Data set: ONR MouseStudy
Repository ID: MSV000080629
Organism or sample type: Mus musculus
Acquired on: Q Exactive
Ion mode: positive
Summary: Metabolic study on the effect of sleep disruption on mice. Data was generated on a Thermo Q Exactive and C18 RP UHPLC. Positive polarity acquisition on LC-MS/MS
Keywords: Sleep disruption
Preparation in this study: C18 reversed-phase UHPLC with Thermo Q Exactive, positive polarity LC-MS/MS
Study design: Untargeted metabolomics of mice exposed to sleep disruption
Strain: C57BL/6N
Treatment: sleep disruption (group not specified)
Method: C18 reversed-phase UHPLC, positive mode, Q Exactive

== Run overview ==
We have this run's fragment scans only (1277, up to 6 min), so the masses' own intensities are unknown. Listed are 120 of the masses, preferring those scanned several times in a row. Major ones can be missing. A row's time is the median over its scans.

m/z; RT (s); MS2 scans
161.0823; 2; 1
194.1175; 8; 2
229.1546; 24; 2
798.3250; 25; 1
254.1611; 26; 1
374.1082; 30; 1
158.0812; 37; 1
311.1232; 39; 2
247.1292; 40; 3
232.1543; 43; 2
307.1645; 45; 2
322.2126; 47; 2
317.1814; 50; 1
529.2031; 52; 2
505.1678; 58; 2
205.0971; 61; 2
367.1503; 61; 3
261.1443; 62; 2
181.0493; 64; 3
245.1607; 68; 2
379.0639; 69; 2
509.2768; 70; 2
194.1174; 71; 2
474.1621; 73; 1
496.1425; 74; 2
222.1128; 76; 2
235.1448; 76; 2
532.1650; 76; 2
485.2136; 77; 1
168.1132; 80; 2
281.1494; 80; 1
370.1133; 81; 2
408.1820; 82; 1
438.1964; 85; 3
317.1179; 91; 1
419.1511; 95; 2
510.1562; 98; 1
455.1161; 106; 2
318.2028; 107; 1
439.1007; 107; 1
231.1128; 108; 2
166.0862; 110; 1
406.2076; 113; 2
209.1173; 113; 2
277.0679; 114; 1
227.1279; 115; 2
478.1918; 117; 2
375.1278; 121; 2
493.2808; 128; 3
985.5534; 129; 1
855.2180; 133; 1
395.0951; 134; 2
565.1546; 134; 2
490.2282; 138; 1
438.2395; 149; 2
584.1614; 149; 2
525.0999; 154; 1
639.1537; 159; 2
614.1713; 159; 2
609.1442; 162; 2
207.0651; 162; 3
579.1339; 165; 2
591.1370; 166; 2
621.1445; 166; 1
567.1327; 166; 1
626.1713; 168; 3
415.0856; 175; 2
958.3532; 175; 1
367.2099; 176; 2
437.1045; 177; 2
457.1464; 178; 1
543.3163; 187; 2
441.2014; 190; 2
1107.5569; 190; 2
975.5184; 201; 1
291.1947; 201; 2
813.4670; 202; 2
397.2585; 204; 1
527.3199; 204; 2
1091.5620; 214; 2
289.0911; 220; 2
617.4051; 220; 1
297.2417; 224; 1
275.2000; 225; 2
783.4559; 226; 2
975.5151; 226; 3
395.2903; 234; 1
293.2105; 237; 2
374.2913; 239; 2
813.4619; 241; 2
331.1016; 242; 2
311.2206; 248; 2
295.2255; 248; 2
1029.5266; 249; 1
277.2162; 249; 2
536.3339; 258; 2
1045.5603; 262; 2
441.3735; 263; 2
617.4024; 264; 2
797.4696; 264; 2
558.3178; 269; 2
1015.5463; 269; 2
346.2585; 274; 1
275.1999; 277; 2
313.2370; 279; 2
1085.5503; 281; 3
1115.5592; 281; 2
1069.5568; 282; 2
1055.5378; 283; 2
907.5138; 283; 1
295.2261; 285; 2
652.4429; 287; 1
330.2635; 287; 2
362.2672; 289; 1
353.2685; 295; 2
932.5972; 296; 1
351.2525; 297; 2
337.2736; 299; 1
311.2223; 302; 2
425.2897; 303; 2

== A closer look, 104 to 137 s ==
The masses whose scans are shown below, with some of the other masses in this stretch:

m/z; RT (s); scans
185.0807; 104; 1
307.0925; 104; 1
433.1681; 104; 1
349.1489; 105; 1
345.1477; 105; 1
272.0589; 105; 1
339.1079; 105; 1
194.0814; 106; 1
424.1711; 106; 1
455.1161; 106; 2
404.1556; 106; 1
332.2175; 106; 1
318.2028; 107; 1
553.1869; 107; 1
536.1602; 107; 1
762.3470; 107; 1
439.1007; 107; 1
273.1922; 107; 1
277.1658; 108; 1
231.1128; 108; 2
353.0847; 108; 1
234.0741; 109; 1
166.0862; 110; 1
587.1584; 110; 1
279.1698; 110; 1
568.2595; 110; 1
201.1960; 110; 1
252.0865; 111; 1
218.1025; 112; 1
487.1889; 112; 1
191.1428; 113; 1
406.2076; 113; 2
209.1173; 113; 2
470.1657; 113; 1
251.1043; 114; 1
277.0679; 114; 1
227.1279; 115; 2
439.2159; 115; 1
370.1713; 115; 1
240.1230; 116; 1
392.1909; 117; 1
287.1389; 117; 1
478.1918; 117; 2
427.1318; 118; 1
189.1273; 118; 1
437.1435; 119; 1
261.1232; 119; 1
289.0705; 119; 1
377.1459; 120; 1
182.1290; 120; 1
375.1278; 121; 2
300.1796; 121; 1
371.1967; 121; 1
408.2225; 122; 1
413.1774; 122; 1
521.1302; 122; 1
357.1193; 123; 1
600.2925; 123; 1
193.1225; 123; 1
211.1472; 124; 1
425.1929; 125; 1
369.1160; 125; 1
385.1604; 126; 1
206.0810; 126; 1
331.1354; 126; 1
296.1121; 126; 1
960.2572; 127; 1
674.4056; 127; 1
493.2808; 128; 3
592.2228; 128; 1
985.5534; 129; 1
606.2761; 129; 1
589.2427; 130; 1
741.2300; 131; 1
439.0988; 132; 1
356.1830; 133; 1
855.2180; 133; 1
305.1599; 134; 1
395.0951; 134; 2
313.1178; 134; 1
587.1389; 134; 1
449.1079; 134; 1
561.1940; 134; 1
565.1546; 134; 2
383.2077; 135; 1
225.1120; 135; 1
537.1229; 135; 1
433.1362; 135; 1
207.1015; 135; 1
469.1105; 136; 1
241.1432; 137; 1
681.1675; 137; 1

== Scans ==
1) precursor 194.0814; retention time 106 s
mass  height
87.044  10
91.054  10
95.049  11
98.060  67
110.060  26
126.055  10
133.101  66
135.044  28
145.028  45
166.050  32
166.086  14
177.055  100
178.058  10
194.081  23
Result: Ion formula C10H12NO3+; adduct and structure open. (p = 0.97).
Annotated peaks:
194.081: C10H12NO3+ precursor
177.055: C10H9O3+ (NH3 lost)
166.086: C9H12NO2+ (CO lost)
166.050: C8H8NO3+ (C2H4 lost)
145.028: C9H5O2+
135.044: C8H7O2+ (C2H5NO lost)
126.055: C6H8NO2+ (C4H4O lost)
110.060: C6H8NO+ (C4H4O2 lost)
98.060: C5H8NO+ (C5H4O2 lost)
95.049: C6H7O+ (C4H5NO2 lost)
91.054: C7H7+
87.044: C4H7O2+

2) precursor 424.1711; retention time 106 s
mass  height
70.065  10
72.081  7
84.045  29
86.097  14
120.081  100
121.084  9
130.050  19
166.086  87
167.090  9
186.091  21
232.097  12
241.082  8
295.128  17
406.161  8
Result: Likely formula C19H25N3O8 ([M+H]+, ion C19H26N3O8+). (p = 0.97). Class: Carboxylic acids and derivatives.
Annotated peaks:
406.161: C19H24N3O7+ (H2O lost)
295.128: C14H19N2O5+
241.082: C10H13N2O5+
232.097: C13H14NO3+
186.091: C12H12NO+
166.086: C9H12NO2+
130.050: C5H8NO3+
120.081: C8H10N+
86.097: C5H12N+
84.045: C4H6NO+
72.081: C4H10N+
70.065: C4H8N+
Candidates for C19H25N3O8 [M+H]+, with the chance of each:
17% NC(CCC(=O)NC(CCC(=O)NC(Cc1ccccc1)C(=O)O)C(=O)O)C(=O)O (in silico)
3% NC(CCC(=O)NC(CCC(=O)O)C(=O)NC(Cc1ccccc1)C(=O)O)C(=O)O (in silico)
80% other

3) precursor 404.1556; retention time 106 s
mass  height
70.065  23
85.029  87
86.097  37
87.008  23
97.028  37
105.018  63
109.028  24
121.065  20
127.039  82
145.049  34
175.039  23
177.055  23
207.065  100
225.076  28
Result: Ion formula C17H26NO10+; adduct and structure open. (p = 1.00).
Annotated peaks:
225.076: C11H13O5+
207.065: C11H11O4+
177.055: C10H9O3+
175.039: C10H7O3+
145.049: C6H9O4+
127.039: C6H7O3+
121.065: C8H9O+
109.028: C6H5O2+
105.018: C3H5O4+
97.028: C5H5O2+
87.008: C3H3O3+
85.029: C4H5O2+

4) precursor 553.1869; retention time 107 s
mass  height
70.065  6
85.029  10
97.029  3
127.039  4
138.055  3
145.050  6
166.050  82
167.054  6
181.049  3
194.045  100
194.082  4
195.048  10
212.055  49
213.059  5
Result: [M+NH4]+ of C21H29NO15; a weak lead is DIBOA dihexose, COc1ccc2c(c1)OC(OC1OC(CO)C(O)C(OC3OC(CO)C(O)C(O)C3O)C1O)C(=O)N2O or something close to it. (p = 0.53). Class: Benzoxazines.
Annotated peaks:
212.055: C9H10NO5+
194.045: C9H8NO4+
166.050: C8H8NO3+
145.050: C6H9O4+
127.039: C6H7O3+
85.029: C4H5O2+
70.065: C4H8N+
Candidates for C21H29NO15 [M+NH4]+, with the chance of each:
26% DIBOA dihexose, COc1ccc2c(c1)OC(OC1OC(CO)C(O)C(OC3OC(CO)C(O)C(O)C3O)C1O)C(=O)N2O
13% COc1ccc2c(c1)OC(OC1OC(CO)C(O)C(O)C1O)C(=O)N2OC1OC(CO)C(O)C(O)C1O
5% COc1ccc2c(c1)OC(OC1OC(COC3OC(CO)C(O)C(O)C3O)C(O)C(O)C1O)C(=O)N2O (in silico)
3% COc1ccc2c(c1)OC(OC1OC(CO)C(OC3OC(CO)C(O)C(O)C3O)C(O)C1O)C(=O)N2O (in silico)
3% DIMBOA + O-Hex-Hex, COc1ccc2c(c1)OC(OC1OC(CO)C(O)C(O)C1OC1OC(CO)C(O)C(O)C1O)C(=O)N2O (in silico)
50% other

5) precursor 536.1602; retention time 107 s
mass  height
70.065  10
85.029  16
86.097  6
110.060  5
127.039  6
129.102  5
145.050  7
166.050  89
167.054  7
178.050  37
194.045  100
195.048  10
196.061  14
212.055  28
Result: Comes out with scan 4, and the two masses fit one molecule, C21H29NO15, as [M+NH4]+ there and [M+H]+ here. That would make the ion C21H30NO15+.
Annotated peaks:
212.055: C9H10NO5+
196.061: C9H10NO4+
194.045: C9H8NO4+
178.050: C9H8NO3+
166.050: C8H8NO3+
145.050: C6H9O4+
127.039: C6H7O3+
110.060: C6H8NO+
86.097: C5H12N+
85.029: C4H5O2+
70.065: C4H8N+

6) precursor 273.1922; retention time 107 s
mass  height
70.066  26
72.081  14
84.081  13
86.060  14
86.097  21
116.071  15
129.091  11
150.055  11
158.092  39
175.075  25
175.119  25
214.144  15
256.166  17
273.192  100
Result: Arg-C6:0, C12H24N4O3, [M+H]+, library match (level 2). SMILES CCCCCC(=O)NC(CCCNC(=N)N)C(=O)O.
Annotated peaks:
273.192: C12H25N4O3+ precursor
256.166: C12H22N3O3+ (NH3 lost)
214.144: C11H20NO3+ (*CCCC(NC(=O)CCCCC)C(=O)O)
175.119: C6H15N4O2+ (*NC(CCCNC(=N)N)C(=O)O)
158.092: C6H12N3O2+ (*C(CCCNC(=N)N)C(=O)O)
150.055: C8H8NO2+
129.091: C7H13O2+
116.071: C5H10NO2+
86.097: C5H12N+
86.060: C4H8NO+
84.081: C5H10N+
72.081: C4H10N+
70.066: C4H8N+

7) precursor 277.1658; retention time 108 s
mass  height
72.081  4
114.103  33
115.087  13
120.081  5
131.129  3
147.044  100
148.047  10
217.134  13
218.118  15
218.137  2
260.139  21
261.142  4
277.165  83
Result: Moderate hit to Coumaroyl agmatine, NC(N)=NCCCCNC(=O)C=Cc1ccc(O)cc1; C14H20N4O2 as [M+H]+. The formula is firmer than the structure. Class: Cinnamic acids and derivatives.
Annotated peaks:
277.165: C14H21N4O2+ precursor
260.139: C14H18N3O2+ (NH3 lost)
218.118: C13H16NO2+ (CH5N3 lost)
217.134: C13H17N2O+ (CH4N2O lost)
147.044: C9H7O2+
131.129: C5H15N4+
115.087: C5H11N2O+
114.103: C5H12N3+
72.081: C4H10N+

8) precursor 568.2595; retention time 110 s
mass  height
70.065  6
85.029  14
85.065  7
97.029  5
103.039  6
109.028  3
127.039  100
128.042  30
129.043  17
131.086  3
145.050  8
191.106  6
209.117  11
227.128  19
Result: Likely formula C24H38O14 ([M+NH4]+, ion C24H42NO14+). (p = 0.99).
Annotated peaks:
227.128: C12H19O4+
209.117: C12H17O3+
191.106: C12H15O2+
145.050: C6H9O4+
127.039: C6H7O3+
103.039: C4H7O3+
97.029: C5H5O2+
85.065: C5H9O+
85.029: C4H5O2+

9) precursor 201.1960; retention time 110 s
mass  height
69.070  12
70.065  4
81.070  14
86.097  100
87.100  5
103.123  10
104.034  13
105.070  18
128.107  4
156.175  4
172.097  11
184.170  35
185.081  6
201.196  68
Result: C11H24N2O, [M+H]+: CCCCCC(=O)NCCCCCN or an isomer (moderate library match).
Annotated peaks:
201.196: C11H25N2O+ precursor
184.170: C11H22NO+ (NH3 lost)
128.107: C7H14NO+ (C4H11N lost)
103.123: C5H15N2+ (C6H10O lost)
86.097: C5H12N+
81.070: C6H9+
69.070: C5H9+

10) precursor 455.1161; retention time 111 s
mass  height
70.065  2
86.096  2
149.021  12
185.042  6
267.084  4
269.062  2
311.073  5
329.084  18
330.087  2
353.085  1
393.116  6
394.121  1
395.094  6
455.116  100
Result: C18H24O12, seen as [M+Na]+. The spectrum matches Licoagroside B, O=C(O)CC(C)(O)CC(=O)OCC1OC(Oc2c(C)occc2=O)C(O)C(O)C1O (MSI level 2). Stereochemistry is not determined.
Annotated peaks:
455.116: C18H24NaO12+ precursor
395.094: C16H20NaO10+ (C2H4O2 lost)
393.116: C17H22NaO9+ (CH2O3 lost)
329.084: C12H18NaO9+
311.073: C12H16NaO8+
269.062: C10H14NaO7+
267.084: C11H16NaO6+
185.042: C6H10NaO5+
149.021: C6H6NaO3+

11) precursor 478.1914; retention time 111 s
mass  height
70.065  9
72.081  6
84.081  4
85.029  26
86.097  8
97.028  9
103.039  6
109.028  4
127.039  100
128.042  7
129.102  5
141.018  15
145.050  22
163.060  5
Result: Likely formula C20H28O12 ([M+NH4]+, ion C20H32NO12+). (p = 0.99).
Annotated peaks:
163.060: C6H11O5+
145.050: C6H9O4+
141.018: C6H5O4+
127.039: C6H7O3+
109.028: C6H5O2+
103.039: C4H7O3+
97.028: C5H5O2+
85.029: C4H5O2+

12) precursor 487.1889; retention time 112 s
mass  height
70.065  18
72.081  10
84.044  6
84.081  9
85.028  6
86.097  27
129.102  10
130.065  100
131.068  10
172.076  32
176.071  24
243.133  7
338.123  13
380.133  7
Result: Likely formula C21H27NO11 ([M+NH4]+, ion C21H31N2O11+). (p = 0.98).
Annotated peaks:
380.133: C18H22NO8+
338.123: C16H20NO7+
243.133: C11H19N2O4+
176.071: C10H10NO2+
172.076: C11H10NO+
130.065: C9H8N+
129.102: C6H13N2O+
86.097: C5H12N+
85.028: C4H5O2+
84.081: C5H10N+
84.044: C4H6NO+
72.081: C4H10N+
70.065: C4H8N+

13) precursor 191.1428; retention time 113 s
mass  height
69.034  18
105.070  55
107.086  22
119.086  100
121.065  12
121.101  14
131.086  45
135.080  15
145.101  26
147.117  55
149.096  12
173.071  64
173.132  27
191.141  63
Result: Mass differences fit H2O to 173.132, C3H6 to 149.096, C2H6O to 145.101, C4H8 to 135.080. Fragments with one fitting formula: 173.132 C13H17+, 149.096 C10H13O+, 147.117 C11H15+, 145.101 C11H13+, 131.086 C10H11+, 121.101 C9H13+, 119.086 C9H11+, 107.086 C8H11+, 105.070 C8H9+, 69.034 C4H5O+.

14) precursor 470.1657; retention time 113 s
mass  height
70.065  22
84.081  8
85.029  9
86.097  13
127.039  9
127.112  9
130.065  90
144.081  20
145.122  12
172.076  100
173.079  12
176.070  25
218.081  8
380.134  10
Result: Likely formula C21H27NO11 ([M+H]+, ion C21H28NO11+). (p = 0.98).
Annotated peaks:
380.134: C18H22NO8+ (C3H6O3 lost)
218.081: C12H12NO3+
176.070: C10H10NO2+
172.076: C11H10NO+
145.122: C8H17O2+
144.081: C10H10N+
130.065: C9H8N+
127.112: C8H15O+
127.039: C6H7O3+
86.097: C5H12N+
85.029: C4H5O2+
84.081: C5H10N+
70.065: C4H8N+

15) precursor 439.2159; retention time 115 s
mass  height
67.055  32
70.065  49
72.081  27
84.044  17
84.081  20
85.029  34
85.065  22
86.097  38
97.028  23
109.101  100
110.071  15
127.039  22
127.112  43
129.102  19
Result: Fragments with one fitting formula: 109.101 C8H13+, 86.097 C5H12N+, 85.065 C5H9O+, 85.029 C4H5O2+, 84.081 C5H10N+, 84.044 C4H6NO+, 72.081 C4H10N+, 70.065 C4H8N+, 67.055 C5H7+. Possible markers: 86.097 (leucine or isoleucine immonium), 84.081 (lysine or pipecolate immonium), 84.044 (glutamate or glutamine fragment).

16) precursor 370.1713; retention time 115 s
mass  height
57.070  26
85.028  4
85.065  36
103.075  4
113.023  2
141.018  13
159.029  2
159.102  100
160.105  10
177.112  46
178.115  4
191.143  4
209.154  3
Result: Likely formula C14H24O10 ([M+NH4]+, ion C14H28NO10+). (p = 0.99).
Annotated peaks:
177.112: C8H17O4+
159.102: C8H15O3+
141.018: C6H5O4+
85.065: C5H9O+
57.070: C4H9+

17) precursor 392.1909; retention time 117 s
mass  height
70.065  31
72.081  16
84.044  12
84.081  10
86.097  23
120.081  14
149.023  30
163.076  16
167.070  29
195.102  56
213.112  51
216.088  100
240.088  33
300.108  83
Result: Ion formula C17H30NO9+; adduct and structure open. (p = 1.00).
Annotated peaks:
213.112: C11H17O4+
195.102: C11H15O3+
167.070: C9H11O3+
163.076: C10H11O2+
149.023: C8H5O3+

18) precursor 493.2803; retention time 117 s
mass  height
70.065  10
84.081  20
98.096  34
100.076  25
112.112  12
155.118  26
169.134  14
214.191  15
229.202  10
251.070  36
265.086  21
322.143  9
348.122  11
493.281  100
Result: Likely formula C28H36N4O4 ([M+H]+, ion C28H37N4O4+). (p = 0.98).
Annotated peaks:
493.281: C28H37N4O4+ precursor
348.122: C21H18NO4+
322.143: C20H20NO3+
265.086: C17H13O3+
251.070: C16H11O3+
229.202: C11H25N4O+
214.191: C11H24N3O+
169.134: C9H17N2O+
155.118: C8H15N2O+
112.112: C7H14N+
100.076: C5H10NO+
98.096: C6H12N+
84.081: C5H10N+
70.065: C4H8N+
Candidates for C28H36N4O4 [M+H]+, with the chance of each:
28% O=C1C2c3cc(ccc3OC2c2ccc(O)cc2)C2CC(O)=NCCCN1CCCCNCCCN2
17% O=C1CC2NCCCNCCCCN(CCCN1)C(=O)C=Cc1ccc(O)c(c1)Oc1ccc2cc1
5% O=C1CC2NCCCCNCCCN(CCCN1)C(=O)C1c3cc2ccc3OC1c1ccc(O)cc1
4% O=C1CC2NCCCNCCCCN(CCCN1)C(=O)C1c3c(cccc32)OC1c1ccc(O)cc1
46% other

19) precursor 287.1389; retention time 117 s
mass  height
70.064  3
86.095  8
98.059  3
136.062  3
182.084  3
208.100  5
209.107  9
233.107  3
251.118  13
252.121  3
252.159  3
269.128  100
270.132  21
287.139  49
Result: Likely formula C16H18N2O3 ([M+H]+, ion C16H19N2O3+). (p = 0.95).
Annotated peaks:
287.139: C16H19N2O3+ precursor
269.128: C16H17N2O2+ (H2O lost)
251.118: C16H15N2O+ (2 H2O lost)
209.107: C14H13N2+ (C2H6O3 lost)
Candidates for C16H18N2O3 [M+H]+, with the chance of each:
11% OCC(O)C(O)CCc1nccc2c1[nH]c1ccccc12 (in silico)
89% other

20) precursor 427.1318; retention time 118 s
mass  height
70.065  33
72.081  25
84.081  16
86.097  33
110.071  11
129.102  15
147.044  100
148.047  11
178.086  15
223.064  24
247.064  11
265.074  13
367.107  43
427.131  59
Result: Fragments with one fitting formula: 86.097 C5H12N+, 84.081 C5H10N+, 72.081 C4H10N+, 70.065 C4H8N+. Possible markers: 86.097 (leucine or isoleucine immonium), 84.081 (lysine or pipecolate immonium), 70.065 (proline immonium).

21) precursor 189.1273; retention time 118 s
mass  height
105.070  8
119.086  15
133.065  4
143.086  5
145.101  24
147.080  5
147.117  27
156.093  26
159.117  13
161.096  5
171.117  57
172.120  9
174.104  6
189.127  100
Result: Ion formula C13H17O+; adduct and structure open. (p = 1.00).
Annotated peaks:
189.127: C13H17O+ precursor
171.117: C13H15+ (H2O lost)
161.096: C11H13O+ (C2H4 lost)
159.117: C12H15+ (CH2O lost)
156.093: C12H12+•
147.117: C11H15+ (C2H2O lost)
147.080: C10H11O+ (C3H6 lost)
145.101: C11H13+ (C2H4O lost)
143.086: C11H11+ (C2H6O lost)
133.065: C9H9O+ (C4H8 lost)
119.086: C9H11+ (C4H6O lost)
105.070: C8H9+ (C5H8O lost)

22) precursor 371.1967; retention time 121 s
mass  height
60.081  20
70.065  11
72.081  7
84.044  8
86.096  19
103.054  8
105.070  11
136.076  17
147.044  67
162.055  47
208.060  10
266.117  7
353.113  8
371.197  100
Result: Ranked ion formulas (unconfirmed): C21H27N2O4+, score 0.62. The first would be C21H26N2O4 as [M+H]+. Under C21H27N2O4+: assigned product ions: 266.117 C17H16NO2+, 208.060 C10H10NO4+, 162.055 C9H8NO2+, 147.044 C9H7O2+, 136.076 C8H10NO+, 105.070 C8H9+, 103.054 C8H7+, 86.096 C5H12N+, 84.044 C4H6NO+, 72.081 C4H10N+, 70.065 C4H8N+, 60.081 C3H10N+.

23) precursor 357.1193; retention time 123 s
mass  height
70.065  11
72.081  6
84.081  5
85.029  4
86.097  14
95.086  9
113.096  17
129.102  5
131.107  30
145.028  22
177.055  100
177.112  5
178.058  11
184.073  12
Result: Ranked ion formulas (unconfirmed): C17H17N4O5+, score 0.42. Fragments with one fitting formula: 95.086 C7H11+, 86.097 C5H12N+, 72.081 C4H10N+, 70.065 C4H8N+.

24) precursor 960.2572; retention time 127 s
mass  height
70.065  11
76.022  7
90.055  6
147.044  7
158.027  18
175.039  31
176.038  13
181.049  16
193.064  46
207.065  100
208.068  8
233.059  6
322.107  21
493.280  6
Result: Fragments with one fitting formula: 90.055 C3H8NO2+, 70.065 C4H8N+.

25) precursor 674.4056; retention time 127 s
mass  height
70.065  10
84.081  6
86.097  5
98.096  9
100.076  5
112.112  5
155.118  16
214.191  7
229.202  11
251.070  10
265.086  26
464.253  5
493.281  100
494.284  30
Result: Fragments with one fitting formula: 98.096 C6H12N+, 86.097 C5H12N+, 84.081 C5H10N+, 70.065 C4H8N+.

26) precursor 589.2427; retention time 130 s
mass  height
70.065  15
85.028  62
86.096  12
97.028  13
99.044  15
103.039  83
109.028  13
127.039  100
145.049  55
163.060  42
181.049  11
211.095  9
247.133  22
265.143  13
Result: Fragments with one fitting formula: 103.039 C4H7O3+, 86.096 C5H12N+, 85.028 C4H5O2+, 70.065 C4H8N+.

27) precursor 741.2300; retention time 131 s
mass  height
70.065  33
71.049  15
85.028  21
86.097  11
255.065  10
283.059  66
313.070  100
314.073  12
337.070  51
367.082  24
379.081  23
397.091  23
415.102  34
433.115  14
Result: Fragments with one fitting formula: 86.097 C5H12N+, 85.028 C4H5O2+, 71.049 C4H7O+, 70.065 C4H8N+. Possible markers: 70.065 (proline immonium).

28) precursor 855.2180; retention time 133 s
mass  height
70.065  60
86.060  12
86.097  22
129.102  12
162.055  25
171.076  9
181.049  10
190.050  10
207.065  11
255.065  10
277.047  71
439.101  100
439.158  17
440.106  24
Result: Fragments with one fitting formula: 171.076 C7H11N2O3+, 86.097 C5H12N+, 86.060 C4H8NO+, 70.065 C4H8N+. Possible markers: 86.097 (leucine or isoleucine immonium), 70.065 (proline immonium).

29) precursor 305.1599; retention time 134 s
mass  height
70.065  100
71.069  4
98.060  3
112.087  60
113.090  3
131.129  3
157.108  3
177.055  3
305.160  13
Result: Tentative composition C15H21N4O3+. (p = 0.54).
Annotated peaks:
305.160: C15H21N4O3+ precursor
112.087: C5H10N3+
70.065: C4H8N+
Candidates for C15H20N4O3 [M+H]+, with the chance of each:
13% COc1cc(C=CC(=O)NC2CCCN2C(=N)N)ccc1O (in silico)
87% other

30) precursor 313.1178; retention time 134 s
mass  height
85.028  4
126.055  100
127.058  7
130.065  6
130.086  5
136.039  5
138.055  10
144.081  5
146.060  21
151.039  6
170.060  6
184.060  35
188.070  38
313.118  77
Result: Tentatively Calipyridone C, Cc1cc(O)cc(=O)n1C(Cc1c[nH]c2ccccc12)C(=O)O (C17H16N2O4, [M+H]+). (p = 0.50).
Annotated peaks:
313.118: C17H17N2O4+ precursor
188.070: C11H10NO2+
184.060: C8H10NO4+
170.060: C11H8NO+
151.039: C8H7O3+
146.060: C9H8NO+
144.081: C10H10N+
138.055: C7H8NO2+
136.039: C7H6NO2+
130.065: C9H8N+
126.055: C6H8NO2+
85.028: C4H5O2+
Candidates for C17H16N2O4 [M+H]+, with the chance of each:
50% Calipyridone C, Cc1cc(O)cc(=O)n1C(Cc1c[nH]c2ccccc12)C(=O)O
3% 2-(2,6-dihydroxyanilino)-3-(1H-indol-3-yl)propanoic acid, O=C(O)C(Cc1c[nH]c2ccccc12)Nc1c(O)cccc1O
47% other

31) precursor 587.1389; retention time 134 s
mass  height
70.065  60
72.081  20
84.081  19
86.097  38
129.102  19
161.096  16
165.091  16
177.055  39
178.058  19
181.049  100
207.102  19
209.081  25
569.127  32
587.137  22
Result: Mass differences fit H2O to 569.127. Fragments with one fitting formula: 86.097 C5H12N+, 84.081 C5H10N+, 72.081 C4H10N+, 70.065 C4H8N+. Possible markers: 86.097 (leucine or isoleucine immonium), 84.081 (lysine or pipecolate immonium), 70.065 (proline immonium).

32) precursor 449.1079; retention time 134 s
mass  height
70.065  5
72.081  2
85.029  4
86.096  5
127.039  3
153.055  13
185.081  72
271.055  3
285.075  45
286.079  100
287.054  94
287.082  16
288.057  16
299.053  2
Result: Tentative composition C21H21O11+. (p = 0.84). Class: Flavonoids.
Annotated peaks:
287.054: C15H11O6+
285.075: C16H13O5+
185.081: C9H13O4+
153.055: C8H9O3+

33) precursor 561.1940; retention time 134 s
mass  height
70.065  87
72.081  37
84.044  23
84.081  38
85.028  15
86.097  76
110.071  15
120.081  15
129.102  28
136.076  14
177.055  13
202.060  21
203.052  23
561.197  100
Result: Fragments with one fitting formula: 136.076 C8H10NO+, 120.081 C8H10N+, 86.097 C5H12N+, 85.028 C4H5O2+, 84.081 C5H10N+, 84.044 C4H6NO+, 72.081 C4H10N+, 70.065 C4H8N+. Possible markers: 136.076 (tyrosine immonium), 120.081 (phenylalanine immonium), 86.097 (leucine or isoleucine immonium).

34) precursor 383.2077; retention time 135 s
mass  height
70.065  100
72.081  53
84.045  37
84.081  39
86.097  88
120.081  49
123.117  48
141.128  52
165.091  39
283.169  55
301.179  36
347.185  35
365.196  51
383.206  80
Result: Tentative composition C21H27N4O3+. (p = 0.52).
Annotated peaks:
383.206: C21H27N4O3+ precursor
365.196: C21H25N4O2+ (H2O lost)
347.185: C21H23N4O+ (2 H2O lost)
301.179: C19H25O3+ (C2H2N4 lost)
283.169: C19H23O2+
165.091: C10H13O2+
141.128: C9H17O+
123.117: C9H15+
120.081: C8H10N+
86.097: C5H12N+
84.081: C5H10N+
84.045: C4H6NO+
72.081: C4H10N+
70.065: C4H8N+

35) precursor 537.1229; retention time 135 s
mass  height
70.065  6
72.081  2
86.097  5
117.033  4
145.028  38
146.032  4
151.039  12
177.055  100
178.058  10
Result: Tentative composition C24H25O14+. (p = 0.66).
Annotated peaks:
177.055: C10H9O3+
151.039: C8H7O3+
145.028: C9H5O2+
117.033: C8H5O+

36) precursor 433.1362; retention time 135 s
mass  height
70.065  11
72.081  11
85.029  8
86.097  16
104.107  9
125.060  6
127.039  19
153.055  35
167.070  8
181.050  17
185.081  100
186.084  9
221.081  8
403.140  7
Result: Fragments with one fitting formula: 104.107 C5H14NO+, 86.097 C5H12N+, 85.029 C4H5O2+, 72.081 C4H10N+, 70.065 C4H8N+. Possible markers: 86.097 (leucine or isoleucine immonium).

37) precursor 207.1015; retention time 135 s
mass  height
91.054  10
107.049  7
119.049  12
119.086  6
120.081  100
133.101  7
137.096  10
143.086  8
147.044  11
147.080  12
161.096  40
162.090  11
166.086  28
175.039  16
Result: Mass differences fit CH2O2 to 161.096, C2H4O2 to 147.080. Fragments with one fitting formula: 143.086 C11H11+, 133.101 C10H13+, 119.086 C9H11+, 91.054 C7H7+.

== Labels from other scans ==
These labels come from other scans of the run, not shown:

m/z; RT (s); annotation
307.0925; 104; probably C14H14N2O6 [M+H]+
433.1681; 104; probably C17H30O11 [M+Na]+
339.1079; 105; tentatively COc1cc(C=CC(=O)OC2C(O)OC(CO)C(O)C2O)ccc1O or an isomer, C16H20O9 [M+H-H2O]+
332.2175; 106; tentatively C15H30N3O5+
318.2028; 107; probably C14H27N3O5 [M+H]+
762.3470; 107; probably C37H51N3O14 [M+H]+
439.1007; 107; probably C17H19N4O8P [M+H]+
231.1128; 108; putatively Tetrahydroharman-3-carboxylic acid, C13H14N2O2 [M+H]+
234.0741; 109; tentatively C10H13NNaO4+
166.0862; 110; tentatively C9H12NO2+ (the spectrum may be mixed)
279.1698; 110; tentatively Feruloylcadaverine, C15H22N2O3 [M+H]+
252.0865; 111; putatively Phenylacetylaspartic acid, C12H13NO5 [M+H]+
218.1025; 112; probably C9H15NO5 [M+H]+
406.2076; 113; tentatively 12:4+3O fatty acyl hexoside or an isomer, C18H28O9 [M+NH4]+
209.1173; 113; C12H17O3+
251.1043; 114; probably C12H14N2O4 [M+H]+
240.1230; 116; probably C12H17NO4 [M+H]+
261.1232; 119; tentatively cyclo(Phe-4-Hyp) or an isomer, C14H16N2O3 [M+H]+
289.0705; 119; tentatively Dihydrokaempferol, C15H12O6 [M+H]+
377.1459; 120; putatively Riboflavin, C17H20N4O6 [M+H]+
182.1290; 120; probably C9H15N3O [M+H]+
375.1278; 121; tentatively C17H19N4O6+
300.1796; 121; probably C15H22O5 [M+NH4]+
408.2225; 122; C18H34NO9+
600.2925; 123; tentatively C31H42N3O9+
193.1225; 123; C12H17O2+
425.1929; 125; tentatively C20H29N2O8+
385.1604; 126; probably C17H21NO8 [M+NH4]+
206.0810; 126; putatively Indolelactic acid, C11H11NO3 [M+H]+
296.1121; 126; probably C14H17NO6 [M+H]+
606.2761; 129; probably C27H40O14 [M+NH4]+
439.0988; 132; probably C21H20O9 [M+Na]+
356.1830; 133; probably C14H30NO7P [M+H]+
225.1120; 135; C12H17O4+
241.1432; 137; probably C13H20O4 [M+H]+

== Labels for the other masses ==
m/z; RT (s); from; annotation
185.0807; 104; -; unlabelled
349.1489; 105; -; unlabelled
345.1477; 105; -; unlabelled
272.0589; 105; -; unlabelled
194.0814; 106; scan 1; C10H12NO3+
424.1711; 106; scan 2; probably C19H25N3O8 [M+H]+
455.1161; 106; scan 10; putatively Licoagroside B or an isomer, C18H24O12 [M+Na]+
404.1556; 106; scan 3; C17H26NO10+
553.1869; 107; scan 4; tentatively DIBOA dihexose or an isomer, C21H29NO15 [M+NH4]+
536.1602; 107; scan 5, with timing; probably [M+H]+ of the molecule that gives 553.1869 (tentatively DIBOA dihexose or an isomer)
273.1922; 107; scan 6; putatively Arg-C6:0, C12H24N4O3 [M+H]+
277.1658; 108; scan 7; tentatively Coumaroyl agmatine or an isomer, C14H20N4O2 [M+H]+
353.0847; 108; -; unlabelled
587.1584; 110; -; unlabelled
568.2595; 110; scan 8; probably C24H38O14 [M+NH4]+
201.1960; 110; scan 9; tentatively CCCCCC(=O)NCCCCCN or an isomer, C11H24N2O [M+H]+
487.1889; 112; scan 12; probably C21H27NO11 [M+NH4]+
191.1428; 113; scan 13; unlabelled
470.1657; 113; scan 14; probably C21H27NO11 [M+H]+
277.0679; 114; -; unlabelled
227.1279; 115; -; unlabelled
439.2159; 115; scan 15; unlabelled
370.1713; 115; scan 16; probably C14H24O10 [M+NH4]+
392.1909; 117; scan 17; C17H30NO9+
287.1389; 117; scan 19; probably C16H18N2O3 [M+H]+
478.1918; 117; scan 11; probably C20H28O12 [M+NH4]+
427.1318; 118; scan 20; unlabelled
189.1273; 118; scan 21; C13H17O+
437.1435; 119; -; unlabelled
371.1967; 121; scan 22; unlabelled
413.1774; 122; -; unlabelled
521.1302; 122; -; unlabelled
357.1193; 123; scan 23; unlabelled
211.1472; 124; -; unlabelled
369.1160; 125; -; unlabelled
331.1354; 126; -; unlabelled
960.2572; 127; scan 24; unlabelled
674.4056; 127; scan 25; unlabelled
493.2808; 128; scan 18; probably C28H36N4O4 [M+H]+
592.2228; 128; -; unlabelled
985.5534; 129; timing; probably [2M+H]+ of the molecule that gives 493.2808 (C28H36N4O4)
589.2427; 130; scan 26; unlabelled
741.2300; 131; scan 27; unlabelled
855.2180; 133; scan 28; unlabelled
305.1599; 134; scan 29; tentatively C15H21N4O3+
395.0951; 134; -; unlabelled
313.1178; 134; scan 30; tentatively Calipyridone C, C17H16N2O4 [M+H]+
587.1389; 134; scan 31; unlabelled
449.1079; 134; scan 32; tentatively C21H21O11+
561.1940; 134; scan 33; unlabelled
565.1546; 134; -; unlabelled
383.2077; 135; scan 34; tentatively C21H27N4O3+
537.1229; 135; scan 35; tentatively C24H25O14+
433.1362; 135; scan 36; unlabelled
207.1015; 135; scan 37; unlabelled
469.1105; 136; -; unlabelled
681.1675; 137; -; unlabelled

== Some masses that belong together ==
- At 107 s, 2 masses probably come from one molecule, tentatively DIBOA dihexose or an isomer (C21H29NO15): 553.1869 [M+NH4]+ and 536.1602 [M+H]+.
- At 128 s, 2 masses probably come from one molecule, C28H36N4O4: 493.2808 [M+H]+ and 985.5534 [2M+H]+.